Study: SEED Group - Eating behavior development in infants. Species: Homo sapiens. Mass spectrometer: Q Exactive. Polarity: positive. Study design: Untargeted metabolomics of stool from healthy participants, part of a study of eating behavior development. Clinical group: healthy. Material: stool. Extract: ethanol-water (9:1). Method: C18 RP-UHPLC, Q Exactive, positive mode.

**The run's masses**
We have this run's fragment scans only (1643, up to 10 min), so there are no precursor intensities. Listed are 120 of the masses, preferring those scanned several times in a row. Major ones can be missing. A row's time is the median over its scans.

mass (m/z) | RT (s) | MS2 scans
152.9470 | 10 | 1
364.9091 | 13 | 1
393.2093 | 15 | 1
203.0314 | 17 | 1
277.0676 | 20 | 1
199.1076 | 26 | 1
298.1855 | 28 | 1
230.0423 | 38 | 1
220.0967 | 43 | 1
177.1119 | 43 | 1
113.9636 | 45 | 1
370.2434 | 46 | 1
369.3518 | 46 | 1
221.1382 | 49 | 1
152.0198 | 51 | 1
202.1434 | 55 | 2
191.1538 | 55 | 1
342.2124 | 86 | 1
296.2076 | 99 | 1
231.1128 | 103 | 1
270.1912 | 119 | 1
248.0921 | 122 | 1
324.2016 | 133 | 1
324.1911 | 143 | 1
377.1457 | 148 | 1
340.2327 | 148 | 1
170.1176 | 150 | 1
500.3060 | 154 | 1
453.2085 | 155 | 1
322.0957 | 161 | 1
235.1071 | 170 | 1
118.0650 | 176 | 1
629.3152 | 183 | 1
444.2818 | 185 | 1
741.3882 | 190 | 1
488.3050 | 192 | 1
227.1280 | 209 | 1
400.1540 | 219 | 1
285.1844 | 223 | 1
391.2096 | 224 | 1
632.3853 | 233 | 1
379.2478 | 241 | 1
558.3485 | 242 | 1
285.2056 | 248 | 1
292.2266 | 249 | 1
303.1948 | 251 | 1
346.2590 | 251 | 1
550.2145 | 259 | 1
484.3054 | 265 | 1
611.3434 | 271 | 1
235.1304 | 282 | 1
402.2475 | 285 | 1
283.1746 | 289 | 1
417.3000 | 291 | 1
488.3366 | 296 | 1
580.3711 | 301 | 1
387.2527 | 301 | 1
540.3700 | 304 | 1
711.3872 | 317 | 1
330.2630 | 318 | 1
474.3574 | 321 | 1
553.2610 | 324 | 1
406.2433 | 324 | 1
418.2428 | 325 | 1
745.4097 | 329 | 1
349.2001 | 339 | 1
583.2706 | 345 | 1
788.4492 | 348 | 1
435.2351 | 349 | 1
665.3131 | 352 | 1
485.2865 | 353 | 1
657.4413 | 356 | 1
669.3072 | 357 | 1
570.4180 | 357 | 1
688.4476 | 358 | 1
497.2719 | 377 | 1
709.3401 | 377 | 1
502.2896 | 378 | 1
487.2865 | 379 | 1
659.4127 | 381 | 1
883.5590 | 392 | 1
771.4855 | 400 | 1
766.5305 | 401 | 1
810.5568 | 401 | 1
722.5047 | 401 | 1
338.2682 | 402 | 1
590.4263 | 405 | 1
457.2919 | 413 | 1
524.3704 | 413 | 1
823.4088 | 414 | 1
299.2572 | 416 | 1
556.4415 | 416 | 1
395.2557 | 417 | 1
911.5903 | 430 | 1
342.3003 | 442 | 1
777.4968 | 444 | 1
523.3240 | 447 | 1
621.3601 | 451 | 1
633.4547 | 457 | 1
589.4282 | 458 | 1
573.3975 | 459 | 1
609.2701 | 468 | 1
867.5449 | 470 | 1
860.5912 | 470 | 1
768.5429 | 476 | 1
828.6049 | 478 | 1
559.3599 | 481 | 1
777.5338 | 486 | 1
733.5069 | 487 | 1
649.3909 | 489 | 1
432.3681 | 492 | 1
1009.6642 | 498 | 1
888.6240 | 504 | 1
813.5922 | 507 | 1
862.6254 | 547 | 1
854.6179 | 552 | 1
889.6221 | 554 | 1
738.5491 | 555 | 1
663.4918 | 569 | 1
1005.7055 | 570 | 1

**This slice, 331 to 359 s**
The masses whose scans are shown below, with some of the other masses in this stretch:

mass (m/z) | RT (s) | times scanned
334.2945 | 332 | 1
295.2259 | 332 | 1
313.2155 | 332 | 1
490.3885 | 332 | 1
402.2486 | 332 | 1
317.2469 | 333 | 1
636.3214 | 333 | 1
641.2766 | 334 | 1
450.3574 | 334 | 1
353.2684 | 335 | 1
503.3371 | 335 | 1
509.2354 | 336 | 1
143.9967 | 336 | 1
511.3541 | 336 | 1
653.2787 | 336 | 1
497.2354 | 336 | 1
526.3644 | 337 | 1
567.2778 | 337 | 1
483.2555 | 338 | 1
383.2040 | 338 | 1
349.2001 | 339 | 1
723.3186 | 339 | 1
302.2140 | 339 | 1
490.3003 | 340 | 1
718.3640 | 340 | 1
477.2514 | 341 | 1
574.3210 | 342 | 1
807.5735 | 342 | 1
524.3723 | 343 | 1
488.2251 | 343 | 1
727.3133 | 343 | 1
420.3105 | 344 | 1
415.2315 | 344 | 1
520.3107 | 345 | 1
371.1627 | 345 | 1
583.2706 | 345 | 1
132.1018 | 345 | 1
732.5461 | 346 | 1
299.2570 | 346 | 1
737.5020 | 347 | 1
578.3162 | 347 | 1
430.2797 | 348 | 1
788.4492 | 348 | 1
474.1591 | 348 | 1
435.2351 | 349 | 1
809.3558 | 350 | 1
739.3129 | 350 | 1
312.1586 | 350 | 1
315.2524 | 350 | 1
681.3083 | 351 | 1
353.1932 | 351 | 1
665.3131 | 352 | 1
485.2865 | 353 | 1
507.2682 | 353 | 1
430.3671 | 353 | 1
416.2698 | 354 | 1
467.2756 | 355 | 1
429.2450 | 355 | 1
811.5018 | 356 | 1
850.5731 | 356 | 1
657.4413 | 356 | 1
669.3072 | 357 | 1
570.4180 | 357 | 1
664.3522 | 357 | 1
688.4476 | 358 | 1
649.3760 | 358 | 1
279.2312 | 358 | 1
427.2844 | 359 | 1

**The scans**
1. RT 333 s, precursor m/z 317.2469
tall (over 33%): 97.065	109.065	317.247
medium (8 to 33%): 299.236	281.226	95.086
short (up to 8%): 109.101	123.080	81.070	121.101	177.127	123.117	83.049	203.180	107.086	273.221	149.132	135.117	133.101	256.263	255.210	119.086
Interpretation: Tentatively 20-hydroxypregn-4-en-3-one, CC(O)C1CCC2C3CCC4=CC(=O)CCC4(C)C3CCC12C (C21H32O2, [M+H]+). Class: Steroids and steroid derivatives.
Structure candidates for C21H32O2 [M+H]+, most likely first:
  20-hydroxypregn-4-en-3-one, CC(O)C1CCC2C3CCC4=CC(=O)CCC4(C)C3CCC12C, p=0.56
  Calusterone, CC1CC2=CC(=O)CCC2(C)C2CCC3(C)C(CCC3(C)O)C12, p=0.07
  CC1CC2=CC(=O)CCC2(C)C2CCC3(C)C(O)CCC3C12C, p=0.04
  not listed, p=0.33
Annotated peaks:
  m/z 317.247 precursor
  m/z 299.236 C21H31O+ (loss of H2O)
  m/z 281.226 C21H29+ (loss of 2 H2O)
  m/z 273.221 C19H29O+ (loss of C2H4O)
  m/z 203.180 C15H23+
  m/z 177.127 C12H17O+
  m/z 149.132 C11H17+
  m/z 135.117 C10H15+
  m/z 123.117 C9H15+
  m/z 123.080 C8H11O+
  m/z 121.101 C9H13+
  m/z 109.101 C8H13+
  m/z 109.065 C7H9O+
  m/z 107.086 C8H11+
  m/z 97.065 C6H9O+
  m/z 95.086 C7H11+
  m/z 83.049 C5H7O+
  m/z 81.070 C6H9+

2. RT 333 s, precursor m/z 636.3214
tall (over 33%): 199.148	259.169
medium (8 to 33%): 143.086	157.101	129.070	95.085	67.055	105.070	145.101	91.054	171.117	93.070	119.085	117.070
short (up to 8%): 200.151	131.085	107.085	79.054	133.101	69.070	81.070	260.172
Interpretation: Small ions: 171.117 C13H15+, 157.101 C12H13+, 145.101 C11H13+, 143.086 C11H11+, 131.085 C10H11+, 129.070 C10H9+, 119.085 C9H11+, 117.070 C9H9+, 107.085 C8H11+, 105.070 C8H9+, 95.085 C7H11+, 93.070 C7H9+, 91.054 C7H7+, 79.054 C6H7+, 67.055 C5H7+. Ranked ion formulas (unconfirmed): C29H50NO14+, score 0.40.

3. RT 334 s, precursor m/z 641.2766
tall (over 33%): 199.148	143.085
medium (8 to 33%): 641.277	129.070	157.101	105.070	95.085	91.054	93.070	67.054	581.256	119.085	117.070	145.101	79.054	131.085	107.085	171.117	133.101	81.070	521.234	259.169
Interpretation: Neutral losses: C2H4O2 to 581.256. Small ions: 171.117 C13H15+, 157.101 C12H13+, 145.101 C11H13+, 143.085 C11H11+, 131.085 C10H11+, 129.070 C10H9+, 119.085 C9H11+, 117.070 C9H9+, 107.085 C8H11+, 105.070 C8H9+, 95.085 C7H11+, 93.070 C7H9+, 91.054 C7H7+, 81.070 C6H9+, 79.054 C6H7+, 67.054 C5H7+. Often a marker: 91.054 (benzyl or tropylium); isomers are possible. Ranked ion formulas (unconfirmed): C26H45N2O16+, score 0.21; C31H45O14+, score 0.10.

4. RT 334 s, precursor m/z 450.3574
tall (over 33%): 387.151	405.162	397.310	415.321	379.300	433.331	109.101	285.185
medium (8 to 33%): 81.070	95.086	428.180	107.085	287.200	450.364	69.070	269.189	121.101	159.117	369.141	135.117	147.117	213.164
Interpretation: Likely formula C27H44O4 ([M+NH4]+, ion C27H48NO4+).
Structure candidates for C27H44O4 [M+NH4]+, most likely first:
  Calcitetrol, C=C1C(=CC=C2CCCC3(C)C2CCC3C(C)CCC(O)C(C)(C)O)CC(O)CC1O, p=0.14
  CC(C)=CCCC(CO)C1CCC2C3=CC(O)C4(O)CC(O)CCC4(C)C3CCC21C, p=0.05
  2,22-dideoxyecdysone, CC(CCCC(C)(C)O)C1CCC2(O)C3=CC(=O)C4CC(O)CCC4(C)C3CCC12C, p=0.04
  1-alpha-25,26-dihydroxy-vitamin D3, C=C1C(=CC=C2CCCC3(C)C2CCC3C(C)CCCC(C)(O)CO)CC(O)CC1O, p=0.03
  not listed, p=0.74
Annotated peaks:
  m/z 433.331 C27H45O4+ (loss of NH3)
  m/z 415.321 C27H43O3+ (loss of H2O + NH3)
  m/z 397.310 C27H41O2+ (loss of 2 H2O + NH3)
  m/z 379.300 C27H39O+
  m/z 213.164 C16H21+
  m/z 159.117 C12H15+
  m/z 147.117 C11H15+
  m/z 135.117 C10H15+
  m/z 121.101 C9H13+
  m/z 109.101 C8H13+
  m/z 107.085 C8H11+
  m/z 95.086 C7H11+
  m/z 81.070 C6H9+
  m/z 69.070 C5H9+

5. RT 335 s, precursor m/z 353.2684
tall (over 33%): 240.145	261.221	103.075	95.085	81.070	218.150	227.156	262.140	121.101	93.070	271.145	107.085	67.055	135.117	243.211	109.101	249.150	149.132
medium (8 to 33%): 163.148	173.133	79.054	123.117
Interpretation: Composition C21H37O4+; not identified further.
Annotated peaks:
  m/z 261.221 C18H29O+ (loss of C3H8O3)
  m/z 243.211 C18H27+
  m/z 173.133 C13H17+
  m/z 163.148 C12H19+
  m/z 149.132 C11H17+
  m/z 135.117 C10H15+
  m/z 123.117 C9H15+
  m/z 121.101 C9H13+
  m/z 109.101 C8H13+
  m/z 107.085 C8H11+
  m/z 103.075 C5H11O2+
  m/z 95.085 C7H11+
  m/z 93.070 C7H9+
  m/z 81.070 C6H9+
  m/z 79.054 C6H7+
  m/z 67.055 C5H7+

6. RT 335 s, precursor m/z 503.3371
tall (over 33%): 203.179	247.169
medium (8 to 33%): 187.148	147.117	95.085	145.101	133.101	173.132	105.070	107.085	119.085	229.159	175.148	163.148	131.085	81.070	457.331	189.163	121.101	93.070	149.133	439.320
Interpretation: Tentatively Medicagenic acid, CC1(C)CCC2(C(=O)O)CCC3(C)C(=CCC4C5(C)CC(O)C(O)C(C)(C(=O)O)C5CCC43C)C2C1 (C30H46O6, [M+H]+). Class: Prenol lipids.
Structure candidates for C30H46O6 [M+H]+, most likely first:
  Medicagenic acid, CC1(C)CCC2(C(=O)O)CCC3(C)C(=CCC4C5(C)CC(O)C(O)C(C)(C(=O)O)C5CCC43C)C2C1, p=0.69
  not listed, p=0.31
Annotated peaks:
  m/z 457.331 C29H45O4+ (loss of CH2O2)
  m/z 439.320 C29H43O3+ (loss of CH2O2 + H2O)
  m/z 247.169 C16H23O2+
  m/z 229.159 C16H21O+
  m/z 203.179 C15H23+
  m/z 189.163 C14H21+
  m/z 187.148 C14H19+
  m/z 175.148 C13H19+
  m/z 173.132 C13H17+
  m/z 163.148 C12H19+
  m/z 149.133 C11H17+
  m/z 147.117 C11H15+
  m/z 145.101 C11H13+
  m/z 131.085 C10H11+
  m/z 121.101 C9H13+
  m/z 119.085 C9H11+
  m/z 107.085 C8H11+
  m/z 105.070 C8H9+
  m/z 95.085 C7H11+
  m/z 93.070 C7H9+
  m/z 81.070 C6H9+

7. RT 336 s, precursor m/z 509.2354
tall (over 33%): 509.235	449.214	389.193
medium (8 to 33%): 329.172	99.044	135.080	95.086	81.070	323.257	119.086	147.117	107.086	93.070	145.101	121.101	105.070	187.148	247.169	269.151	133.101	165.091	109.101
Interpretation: Likely formula C24H38O10 ([M+Na]+, ion C24H38NaO10+).
Annotated peaks:
  m/z 509.235 precursor
  m/z 449.214 C22H34NaO8+ (loss of C2H4O2)
  m/z 389.193 C20H30NaO6+
  m/z 329.172 C18H26NaO4+
  m/z 269.151 C16H22NaO2+
  m/z 247.169 C16H23O2+
  m/z 187.148 C14H19+
  m/z 165.091 C10H13O2+
  m/z 147.117 C11H15+
  m/z 145.101 C11H13+
  m/z 135.080 C9H11O+
  m/z 121.101 C9H13+
  m/z 119.086 C9H11+
  m/z 109.101 C8H13+
  m/z 107.086 C8H11+
  m/z 105.070 C8H9+
  m/z 99.044 C5H7O2+
  m/z 95.086 C7H11+
  m/z 93.070 C7H9+
  m/z 81.070 C6H9+

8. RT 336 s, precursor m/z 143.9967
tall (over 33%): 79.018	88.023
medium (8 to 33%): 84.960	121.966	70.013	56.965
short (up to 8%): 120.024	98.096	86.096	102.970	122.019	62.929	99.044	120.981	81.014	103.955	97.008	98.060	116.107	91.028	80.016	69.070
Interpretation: Small ions: 79.018 C5H3O+.

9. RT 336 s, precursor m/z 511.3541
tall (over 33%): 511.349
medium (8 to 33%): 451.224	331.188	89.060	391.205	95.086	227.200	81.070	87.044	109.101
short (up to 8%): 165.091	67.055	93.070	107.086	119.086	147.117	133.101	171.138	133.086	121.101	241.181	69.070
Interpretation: Small ions: 147.117 C11H15+, 121.101 C9H13+, 119.086 C9H11+, 109.101 C8H13+, 107.086 C8H11+, 95.086 C7H11+, 93.070 C7H9+, 89.060 C4H9O2+, 87.044 C4H7O2+, 81.070 C6H9+, 69.070 C5H9+, 67.055 C5H7+. Often a marker: 89.060 (polyethylene glycol unit); isomers are possible.

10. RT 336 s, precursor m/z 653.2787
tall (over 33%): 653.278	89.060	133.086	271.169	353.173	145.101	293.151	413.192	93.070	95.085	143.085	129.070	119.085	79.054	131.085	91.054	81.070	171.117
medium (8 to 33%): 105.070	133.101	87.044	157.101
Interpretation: Small ions: 171.117 C13H15+, 157.101 C12H13+, 145.101 C11H13+, 143.085 C11H11+, 131.085 C10H11+, 129.070 C10H9+, 119.085 C9H11+, 105.070 C8H9+, 95.085 C7H11+, 93.070 C7H9+, 91.054 C7H7+, 89.060 C4H9O2+, 87.044 C4H7O2+, 81.070 C6H9+, 79.054 C6H7+. Often a marker: 91.054 (benzyl or tropylium), 89.060 (polyethylene glycol unit); isomers are possible.

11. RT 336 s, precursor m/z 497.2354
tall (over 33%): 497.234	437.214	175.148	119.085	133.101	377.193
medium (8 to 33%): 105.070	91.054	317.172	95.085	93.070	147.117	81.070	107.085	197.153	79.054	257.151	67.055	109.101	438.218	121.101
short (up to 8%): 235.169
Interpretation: Neutral losses: C2H4O2 to 437.214, C6H12O6 to 317.172. Small ions: 147.117 C11H15+, 121.101 C9H13+, 119.085 C9H11+, 109.101 C8H13+, 107.085 C8H11+, 105.070 C8H9+, 95.085 C7H11+, 93.070 C7H9+, 91.054 C7H7+, 81.070 C6H9+, 79.054 C6H7+, 67.055 C5H7+. Often a marker: 91.054 (benzyl or tropylium); isomers are possible.

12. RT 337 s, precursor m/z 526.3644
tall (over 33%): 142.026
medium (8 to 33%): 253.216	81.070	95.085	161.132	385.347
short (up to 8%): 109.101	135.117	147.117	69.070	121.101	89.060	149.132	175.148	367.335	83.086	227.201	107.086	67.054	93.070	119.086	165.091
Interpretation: Small ions: 161.132 C12H17+, 147.117 C11H15+, 135.117 C10H15+, 121.101 C9H13+, 109.101 C8H13+, 95.085 C7H11+, 89.060 C4H9O2+, 81.070 C6H9+, 69.070 C5H9+. Ranked ion formulas (unconfirmed): C29H53NO5P+, score 0.24.

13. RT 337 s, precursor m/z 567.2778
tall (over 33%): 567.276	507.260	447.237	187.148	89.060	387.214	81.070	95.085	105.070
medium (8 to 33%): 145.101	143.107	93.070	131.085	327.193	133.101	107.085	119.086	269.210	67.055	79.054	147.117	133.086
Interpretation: Likely formula C27H44O11 ([M+Na]+, ion C27H44NaO11+). This ion alone may not settle the call.
Annotated peaks:
  m/z 567.276 precursor
  m/z 507.260 C27H39O9+
  m/z 387.214 C21H32NaO5+
  m/z 327.193 C19H28NaO3+
  m/z 187.148 C14H19+
  m/z 147.117 C11H15+
  m/z 145.101 C11H13+
  m/z 143.107 C8H15O2+
  m/z 131.085 C10H11+
  m/z 119.086 C9H11+
  m/z 107.085 C8H11+
  m/z 105.070 C8H9+
  m/z 95.085 C7H11+
  m/z 93.070 C7H9+
  m/z 89.060 C4H9O2+
  m/z 81.070 C6H9+
  m/z 79.054 C6H7+
  m/z 67.055 C5H7+

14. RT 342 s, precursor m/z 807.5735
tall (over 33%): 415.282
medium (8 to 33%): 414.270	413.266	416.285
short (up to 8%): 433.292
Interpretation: Composition C48H80NaO8+; not identified further. Class: Steroids and steroid derivatives.
Annotated peaks:
  m/z 415.282 C24H40NaO4+

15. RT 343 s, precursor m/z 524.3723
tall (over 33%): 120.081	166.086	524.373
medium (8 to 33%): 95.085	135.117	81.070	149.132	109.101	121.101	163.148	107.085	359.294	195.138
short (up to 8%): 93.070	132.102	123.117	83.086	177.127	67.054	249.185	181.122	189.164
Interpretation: [M+H]+ of C33H49NO4; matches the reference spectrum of CC(CCC(=O)O)C1CCC2C3CCC4CC(NC(Cc5ccccc5)C(=O)O)CCC4(C)C3CCC12C. Regioisomers cannot be ruled out by MS2.
Annotated peaks:
  m/z 524.373 precursor
  m/z 359.294 C24H39O2+ (*C1CCC2(C)C(CCC3C2CCC2(C)C(C(C)CCC(=O)O)CCC32)C1)
  m/z 249.185 C16H25O2+
  m/z 195.138 C12H19O2+
  m/z 189.164 C14H21+
  m/z 181.122 C11H17O2+
  m/z 177.127 C12H17O+
  m/z 166.086 C9H12NO2+ (*NC(Cc1ccccc1)C(=O)O)
  m/z 163.148 C12H19+
  m/z 149.132 C11H17+
  m/z 135.117 C10H15+
  m/z 123.117 C9H15+
  m/z 121.101 C9H13+
  m/z 120.081 C8H10N+ phenylalanine immonium
  m/z 109.101 C8H13+
  m/z 107.085 C8H11+
  m/z 95.085 C7H11+
  m/z 93.070 C7H9+ (*Cc1ccccc1)
  m/z 83.086 C6H11+
  m/z 81.070 C6H9+

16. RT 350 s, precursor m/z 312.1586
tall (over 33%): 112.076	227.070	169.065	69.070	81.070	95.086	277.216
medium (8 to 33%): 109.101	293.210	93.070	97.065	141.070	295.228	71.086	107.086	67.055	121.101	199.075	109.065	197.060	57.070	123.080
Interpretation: Likely formula C19H21NO3 ([M+H]+, ion C19H22NO3+). Class: Benzodioxoles.
Structure candidates for C19H21NO3 [M+H]+, most likely first:
  Piperettine, O=C(C=CC=CC=Cc1ccc2c(c1)OCO2)N1CCCCC1, p=0.55
  not listed, p=0.45
Annotated peaks:
  m/z 227.070 C14H11O3+ (loss of C5H11N)
  m/z 199.075 C13H11O2+
  m/z 197.060 C13H9O2+
  m/z 169.065 C12H9O+
  m/z 141.070 C11H9+
  m/z 123.080 C8H11O+
  m/z 121.101 C9H13+
  m/z 112.076 C6H10NO+
  m/z 109.101 C8H13+
  m/z 109.065 C7H9O+
  m/z 107.086 C8H11+
  m/z 97.065 C6H9O+
  m/z 95.086 C7H11+
  m/z 93.070 C7H9+
  m/z 81.070 C6H9+
  m/z 71.086 C5H11+
  m/z 69.070 C5H9+
  m/z 67.055 C5H7+
  m/z 57.070 C4H9+

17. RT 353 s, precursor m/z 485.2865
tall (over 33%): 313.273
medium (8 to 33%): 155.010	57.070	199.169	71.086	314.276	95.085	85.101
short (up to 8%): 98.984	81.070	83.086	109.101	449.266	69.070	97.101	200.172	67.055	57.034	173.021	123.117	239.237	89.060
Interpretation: Tentative: LPG 16:0 (C22H45O9P, [M+H]+). Branching and the place of the chain on the backbone are not determined. Belongs to lysophosphatidylglycerol.
Annotated peaks:
  m/z 449.266 C22H42O7P+ (loss of 2 H2O)
  m/z 313.273 C19H37O3+
  m/z 239.237 C16H31O+
  m/z 173.021 C3H10O6P+
  m/z 155.010 C3H8O5P+
  m/z 109.101 C8H13+

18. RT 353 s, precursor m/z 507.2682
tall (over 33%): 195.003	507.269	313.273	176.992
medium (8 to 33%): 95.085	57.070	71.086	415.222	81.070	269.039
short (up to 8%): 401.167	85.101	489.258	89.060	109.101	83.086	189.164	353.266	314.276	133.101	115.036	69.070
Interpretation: Elutes with scan 17, and the two masses fit one molecule, C22H45O9P, as [M+H]+ there and [M+Na]+ here. Likely the lipid LPG 16:0 (C22H45O9P, [M+Na]+).
Annotated peaks:
  m/z 507.269 precursor
  m/z 489.258 C22H43NaO8P+ (loss of H2O)
  m/z 353.266 C19H38NaO4+
  m/z 313.273 C19H37O3+
  m/z 195.003 C3H9NaO6P+
  m/z 189.164 C14H21+
  m/z 176.992 C3H7NaO5P+
  m/z 109.101 C8H13+
  m/z 95.085 C7H11+
  m/z 89.060 C4H9O2+
  m/z 85.101 C6H13+
  m/z 83.086 C6H11+
  m/z 81.070 C6H9+
  m/z 71.086 C5H11+
  m/z 57.070 C4H9+

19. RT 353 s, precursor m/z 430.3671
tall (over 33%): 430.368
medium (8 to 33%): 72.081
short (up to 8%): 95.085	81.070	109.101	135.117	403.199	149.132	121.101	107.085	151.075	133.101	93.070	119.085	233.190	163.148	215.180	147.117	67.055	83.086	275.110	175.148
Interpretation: Ion formula probably C28H48NO2+. Class: Steroids and steroid derivatives.
Annotated peaks:
  m/z 430.368 precursor
  m/z 233.190 C16H25O+
  m/z 215.180 C16H23+
  m/z 175.148 C13H19+
  m/z 163.148 C12H19+
  m/z 151.075 C9H11O2+
  m/z 149.132 C11H17+
  m/z 147.117 C11H15+
  m/z 135.117 C10H15+
  m/z 121.101 C9H13+
  m/z 119.085 C9H11+
  m/z 109.101 C8H13+
  m/z 107.085 C8H11+
  m/z 95.085 C7H11+
  m/z 93.070 C7H9+
  m/z 83.086 C6H11+
  m/z 81.070 C6H9+
  m/z 72.081 C4H10N+
  m/z 67.055 C5H7+

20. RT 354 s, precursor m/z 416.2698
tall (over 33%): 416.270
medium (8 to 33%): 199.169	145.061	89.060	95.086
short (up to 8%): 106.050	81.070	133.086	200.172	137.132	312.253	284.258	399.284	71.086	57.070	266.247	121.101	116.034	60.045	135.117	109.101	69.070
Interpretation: Small ions: 145.061 C5H9N2O3+, 137.132 C10H17+, 135.117 C10H15+, 121.101 C9H13+, 116.034 C4H6NO3+, 109.101 C8H13+, 106.050 C3H8NO3+, 95.086 C7H11+, 89.060 C4H9O2+, 81.070 C6H9+, 71.086 C5H11+, 69.070 C5H9+, 60.045 C2H6NO+, 57.070 C4H9+. Often a marker: 89.060 (polyethylene glycol unit); isomers are possible.

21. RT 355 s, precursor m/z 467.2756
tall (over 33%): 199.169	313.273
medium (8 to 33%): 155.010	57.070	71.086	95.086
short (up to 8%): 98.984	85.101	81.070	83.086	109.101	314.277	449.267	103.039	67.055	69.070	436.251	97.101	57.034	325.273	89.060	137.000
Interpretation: Comes out with scan 17, and the two masses fit one molecule, C22H45O9P, as [M+H]+ there and [M+H-H2O]+ here. That would make the ion C22H44O8P+.
Annotated peaks:
  m/z 313.273 C19H37O3+
  m/z 199.169 C12H23O2+
  m/z 155.010 C3H8O5P+
  m/z 98.984 H4O4P+
  m/z 95.086 C7H11+
  m/z 85.101 C6H13+
  m/z 83.086 C6H11+
  m/z 81.070 C6H9+
  m/z 71.086 C5H11+
  m/z 57.070 C4H9+

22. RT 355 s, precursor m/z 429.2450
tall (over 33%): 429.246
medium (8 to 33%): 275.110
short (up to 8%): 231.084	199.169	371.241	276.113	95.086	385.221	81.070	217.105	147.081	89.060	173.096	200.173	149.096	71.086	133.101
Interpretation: Likely CCCCCCCCCC(=O)OCCOCCOCCOCCOCC(=O)O (C20H38O8, [M+Na]+). Class: Carboxylic acids and derivatives.
Structure candidates for C20H38O8 [M+Na]+, most likely first:
  CCCCCCCCCC(=O)OCCOCCOCCOCCOCC(=O)O, p=0.73
  not listed, p=0.27
Annotated peaks:
  m/z 429.246 precursor
  m/z 275.110 C10H20NaO7+
  m/z 231.084 C8H16NaO6+
  m/z 199.169 C12H23O2+ (*CCOC(=O)CCCCCCCCC)
  m/z 95.086 C7H11+

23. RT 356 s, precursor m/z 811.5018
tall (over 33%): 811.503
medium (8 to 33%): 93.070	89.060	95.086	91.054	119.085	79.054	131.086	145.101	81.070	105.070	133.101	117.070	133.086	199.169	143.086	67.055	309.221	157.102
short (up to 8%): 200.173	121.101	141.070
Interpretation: Tentatively CCCCCCCCCC(=O)OCCOCCOCCOCCOCCOCCOCCOCCOCCOCCOCCOCCOCCOCCO (C38H76O16, [M+Na]+). Class: Fatty Acyls. This ion alone may not settle the call.
Annotated peaks:
  m/z 811.503 precursor
  m/z 309.221 C22H29O+
  m/z 199.169 C12H23O2+
  m/z 157.102 C12H13+
  m/z 145.101 C11H13+
  m/z 143.086 C11H11+
  m/z 141.070 C11H9+
  m/z 131.086 C10H11+
  m/z 121.101 C9H13+
  m/z 119.085 C9H11+
  m/z 117.070 C9H9+
  m/z 105.070 C8H9+
  m/z 95.086 C7H11+
  m/z 93.070 C7H9+
  m/z 91.054 C7H7+
  m/z 89.060 C4H9O2+
  m/z 81.070 C6H9+
  m/z 79.054 C6H7+
  m/z 67.055 C5H7+

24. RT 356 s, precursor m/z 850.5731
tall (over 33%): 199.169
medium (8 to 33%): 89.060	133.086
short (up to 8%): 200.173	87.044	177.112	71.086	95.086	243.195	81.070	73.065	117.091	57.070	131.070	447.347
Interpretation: Tentatively CCCCCCCCCC(=O)OCCOCCOCCOCCOCCOCCOCCOCCOCCOCCOCCOCCOCCOCCOCCO (C40H80O17, [M+NH4]+). Class: Fatty Acyls.
Structure candidates for C40H80O17 [M+NH4]+, most likely first:
  CCCCCCCCCC(=O)OCCOCCOCCOCCOCCOCCOCCOCCOCCOCCOCCOCCOCCOCCOCCO, p=0.68
  not listed, p=0.32
Annotated peaks:
  m/z 199.169 C12H23O2+
  m/z 89.060 C4H9O2+
  m/z 87.044 C4H7O2+

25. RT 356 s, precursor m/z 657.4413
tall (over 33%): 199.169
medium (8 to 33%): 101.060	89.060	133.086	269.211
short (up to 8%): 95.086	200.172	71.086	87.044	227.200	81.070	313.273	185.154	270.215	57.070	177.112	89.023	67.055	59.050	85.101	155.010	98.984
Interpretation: Likely CCCCCCCCCC(=O)OCCOCCOCCOCCOCCOCCOCCOCCOCCOCCOCCO (C32H64O13, [M+H]+).
Structure candidates for C32H64O13 [M+H]+, most likely first:
  CCCCCCCCCC(=O)OCCOCCOCCOCCOCCOCCOCCOCCOCCOCCOCCO, p=0.70
  not listed, p=0.30
Annotated peaks:
  m/z 269.211 C16H29O3+
  m/z 227.200 C14H27O2+
  m/z 199.169 C12H23O2+ (*CCOC(=O)CCCCCCCCC)
  m/z 101.060 C5H9O2+
  m/z 95.086 C7H11+
  m/z 89.060 C4H9O2+ (*CCOCCO)
  m/z 87.044 C4H7O2+
  m/z 71.086 C5H11+ (*CCCCC)

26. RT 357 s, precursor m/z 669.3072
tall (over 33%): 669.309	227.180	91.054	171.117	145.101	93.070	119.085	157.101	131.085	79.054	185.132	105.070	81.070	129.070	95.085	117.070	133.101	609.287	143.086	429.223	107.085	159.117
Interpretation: Neutral losses: C2H4O2 to 609.287. Small ions: 171.117 C13H15+, 159.117 C12H15+, 157.101 C12H13+, 145.101 C11H13+, 143.086 C11H11+, 131.085 C10H11+, 129.070 C10H9+, 119.085 C9H11+, 117.070 C9H9+, 107.085 C8H11+, 105.070 C8H9+, 95.085 C7H11+, 93.070 C7H9+, 91.054 C7H7+, 81.070 C6H9+, 79.054 C6H7+. Often a marker: 91.054 (benzyl or tropylium); isomers are possible. Ranked ion formulas (unconfirmed): C28H49N2O16+, score 0.20.

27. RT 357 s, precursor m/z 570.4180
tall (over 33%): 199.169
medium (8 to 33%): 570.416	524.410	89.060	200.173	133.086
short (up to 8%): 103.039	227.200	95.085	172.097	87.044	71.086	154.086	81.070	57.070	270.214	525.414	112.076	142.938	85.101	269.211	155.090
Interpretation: Ion formula probably C28H60NO10+. This spectrum alone may not be enough to confirm it.
Structure candidates for C28H56O10 [M+NH4]+, most likely first:
  CCCCCCCCCCCC(=O)OCCOCCOCCOCCOCCOCCOCCOCCO, p=0.30
  not listed, p=0.70
Annotated peaks:
  m/z 570.416 precursor
  m/z 227.200 C14H27O2+
  m/z 199.169 C12H23O2+
  m/z 172.097 C8H14NO3+
  m/z 154.086 C8H12NO2+
  m/z 103.039 C4H7O3+
  m/z 95.085 C7H11+
  m/z 89.060 C4H9O2+
  m/z 87.044 C4H7O2+
  m/z 71.086 C5H11+

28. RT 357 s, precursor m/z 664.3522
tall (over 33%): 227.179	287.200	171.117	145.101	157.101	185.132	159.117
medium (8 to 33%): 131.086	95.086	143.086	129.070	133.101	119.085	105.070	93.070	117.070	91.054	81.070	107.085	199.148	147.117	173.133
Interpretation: Small ions: 173.133 C13H17+, 171.117 C13H15+, 159.117 C12H15+, 157.101 C12H13+, 147.117 C11H15+, 145.101 C11H13+, 143.086 C11H11+, 131.086 C10H11+, 129.070 C10H9+, 119.085 C9H11+, 117.070 C9H9+, 107.085 C8H11+, 105.070 C8H9+, 95.086 C7H11+, 93.070 C7H9+, 91.054 C7H7+, 81.070 C6H9+. Often a marker: 91.054 (benzyl or tropylium); isomers are possible. Ranked ion formulas (unconfirmed): C31H54NO14+, score 0.48.

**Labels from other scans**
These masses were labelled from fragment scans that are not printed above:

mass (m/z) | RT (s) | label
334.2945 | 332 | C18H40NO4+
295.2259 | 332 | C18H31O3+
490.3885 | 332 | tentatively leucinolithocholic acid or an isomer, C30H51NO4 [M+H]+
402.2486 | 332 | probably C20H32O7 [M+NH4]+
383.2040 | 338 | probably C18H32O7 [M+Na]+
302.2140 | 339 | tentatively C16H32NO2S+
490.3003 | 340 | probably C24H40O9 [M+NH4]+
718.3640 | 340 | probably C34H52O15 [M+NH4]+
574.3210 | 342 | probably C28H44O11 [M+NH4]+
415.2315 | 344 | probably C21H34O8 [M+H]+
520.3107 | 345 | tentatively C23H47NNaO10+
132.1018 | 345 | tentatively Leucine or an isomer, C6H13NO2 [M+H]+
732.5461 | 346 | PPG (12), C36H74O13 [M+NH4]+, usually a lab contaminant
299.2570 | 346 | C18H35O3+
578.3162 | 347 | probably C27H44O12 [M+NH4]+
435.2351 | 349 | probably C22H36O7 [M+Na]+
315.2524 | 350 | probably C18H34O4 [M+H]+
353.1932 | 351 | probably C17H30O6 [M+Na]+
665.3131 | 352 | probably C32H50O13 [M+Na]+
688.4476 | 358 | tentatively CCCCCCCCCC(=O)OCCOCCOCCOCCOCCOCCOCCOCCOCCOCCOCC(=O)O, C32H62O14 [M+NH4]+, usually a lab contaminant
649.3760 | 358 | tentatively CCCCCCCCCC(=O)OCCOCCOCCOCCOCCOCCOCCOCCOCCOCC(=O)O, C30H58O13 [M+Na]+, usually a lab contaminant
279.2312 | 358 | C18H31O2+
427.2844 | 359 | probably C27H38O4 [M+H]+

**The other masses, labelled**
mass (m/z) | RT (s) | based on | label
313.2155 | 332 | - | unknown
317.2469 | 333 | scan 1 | tentatively 20-hydroxypregn-4-en-3-one, C21H32O2 [M+H]+
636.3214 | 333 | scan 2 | unknown
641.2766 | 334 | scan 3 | unknown
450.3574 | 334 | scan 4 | probably C27H44O4 [M+NH4]+
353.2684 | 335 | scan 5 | C21H37O4+
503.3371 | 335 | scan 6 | tentatively Medicagenic acid, C30H46O6 [M+H]+
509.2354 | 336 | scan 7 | probably C24H38O10 [M+Na]+
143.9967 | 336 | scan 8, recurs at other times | unknown (perhaps background, or a peak's tail)
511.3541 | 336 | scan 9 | unknown
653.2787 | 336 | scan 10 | unknown
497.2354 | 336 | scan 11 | unknown
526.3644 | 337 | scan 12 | unknown
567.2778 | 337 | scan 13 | probably C27H44O11 [M+Na]+
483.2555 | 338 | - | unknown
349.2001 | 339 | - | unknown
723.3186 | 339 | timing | probably [M+Na]+ of the molecule that gives 718.3640 (C34H52O15)
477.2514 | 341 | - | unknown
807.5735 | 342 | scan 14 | C48H80NaO8+
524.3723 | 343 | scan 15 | putatively CC(CCC(=O)O)C1CCC2C3CCC4CC(NC(Cc5ccccc5)C(=O)O)CCC4(C)C3CCC12C, C33H49NO4 [M+H]+
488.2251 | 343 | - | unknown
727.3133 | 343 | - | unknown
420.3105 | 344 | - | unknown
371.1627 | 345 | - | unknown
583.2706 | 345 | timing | probably [M+Na]+ of the molecule that gives 578.3162 (C27H44O12)
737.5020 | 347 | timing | probably [M+Na]+ of the molecule that gives 732.5461 (PPG (12)), usually a lab contaminant
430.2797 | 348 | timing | probably [M+NH4]+ of the molecule that gives 435.2351 (C22H36O7)
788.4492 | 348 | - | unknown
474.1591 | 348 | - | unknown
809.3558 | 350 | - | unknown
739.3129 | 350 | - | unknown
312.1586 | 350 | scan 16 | probably C19H21NO3 [M+H]+
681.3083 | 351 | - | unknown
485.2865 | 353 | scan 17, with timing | probably [M+H]+ of the molecule that gives 507.2682 (likely LPG 16:0)
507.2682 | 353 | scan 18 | likely LPG 16:0, C22H45O9P [M+Na]+
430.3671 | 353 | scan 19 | tentatively C28H48NO2+
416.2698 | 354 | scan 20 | unknown
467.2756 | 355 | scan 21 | tentatively C22H44O8P+
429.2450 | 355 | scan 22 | likely CCCCCCCCCC(=O)OCCOCCOCCOCCOCC(=O)O, C20H38O8 [M+Na]+, usually a lab contaminant
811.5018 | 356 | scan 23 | tentatively CCCCCCCCCC(=O)OCCOCCOCCOCCOCCOCCOCCOCCOCCOCCOCCOCCOCCOCCO, C38H76O16 [M+Na]+, usually a lab contaminant
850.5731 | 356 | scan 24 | tentatively CCCCCCCCCC(=O)OCCOCCOCCOCCOCCOCCOCCOCCOCCOCCOCCOCCOCCOCCOCCO, C40H80O17 [M+NH4]+, usually a lab contaminant
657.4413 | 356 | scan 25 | likely CCCCCCCCCC(=O)OCCOCCOCCOCCOCCOCCOCCOCCOCCOCCOCCO, C32H64O13 [M+H]+, usually a lab contaminant
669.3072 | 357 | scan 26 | unknown
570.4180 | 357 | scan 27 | tentatively C28H60NO10+
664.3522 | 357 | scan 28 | unknown

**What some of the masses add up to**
- At 340 s, 2 masses probably come from one molecule, C34H52O15: 718.3640 [M+NH4]+ and 723.3186 [M+Na]+.
- At 346 s, 2 masses probably come from one molecule, PPG (12) (C36H74O13), usually a lab contaminant: 732.5461 [M+NH4]+ and 737.5020 [M+Na]+.
- At 347 s, 2 masses probably come from one molecule, C27H44O12: 578.3162 [M+NH4]+ and 583.2706 [M+Na]+.
- At 349 s, 2 masses probably come from one molecule, C22H36O7: 435.2351 [M+Na]+ and 430.2797 [M+NH4]+.
- At 353 s, 2 masses probably come from one molecule, likely LPG 16:0 (C22H45O9P): 507.2682 [M+Na]+ and 485.2865 [M+H]+.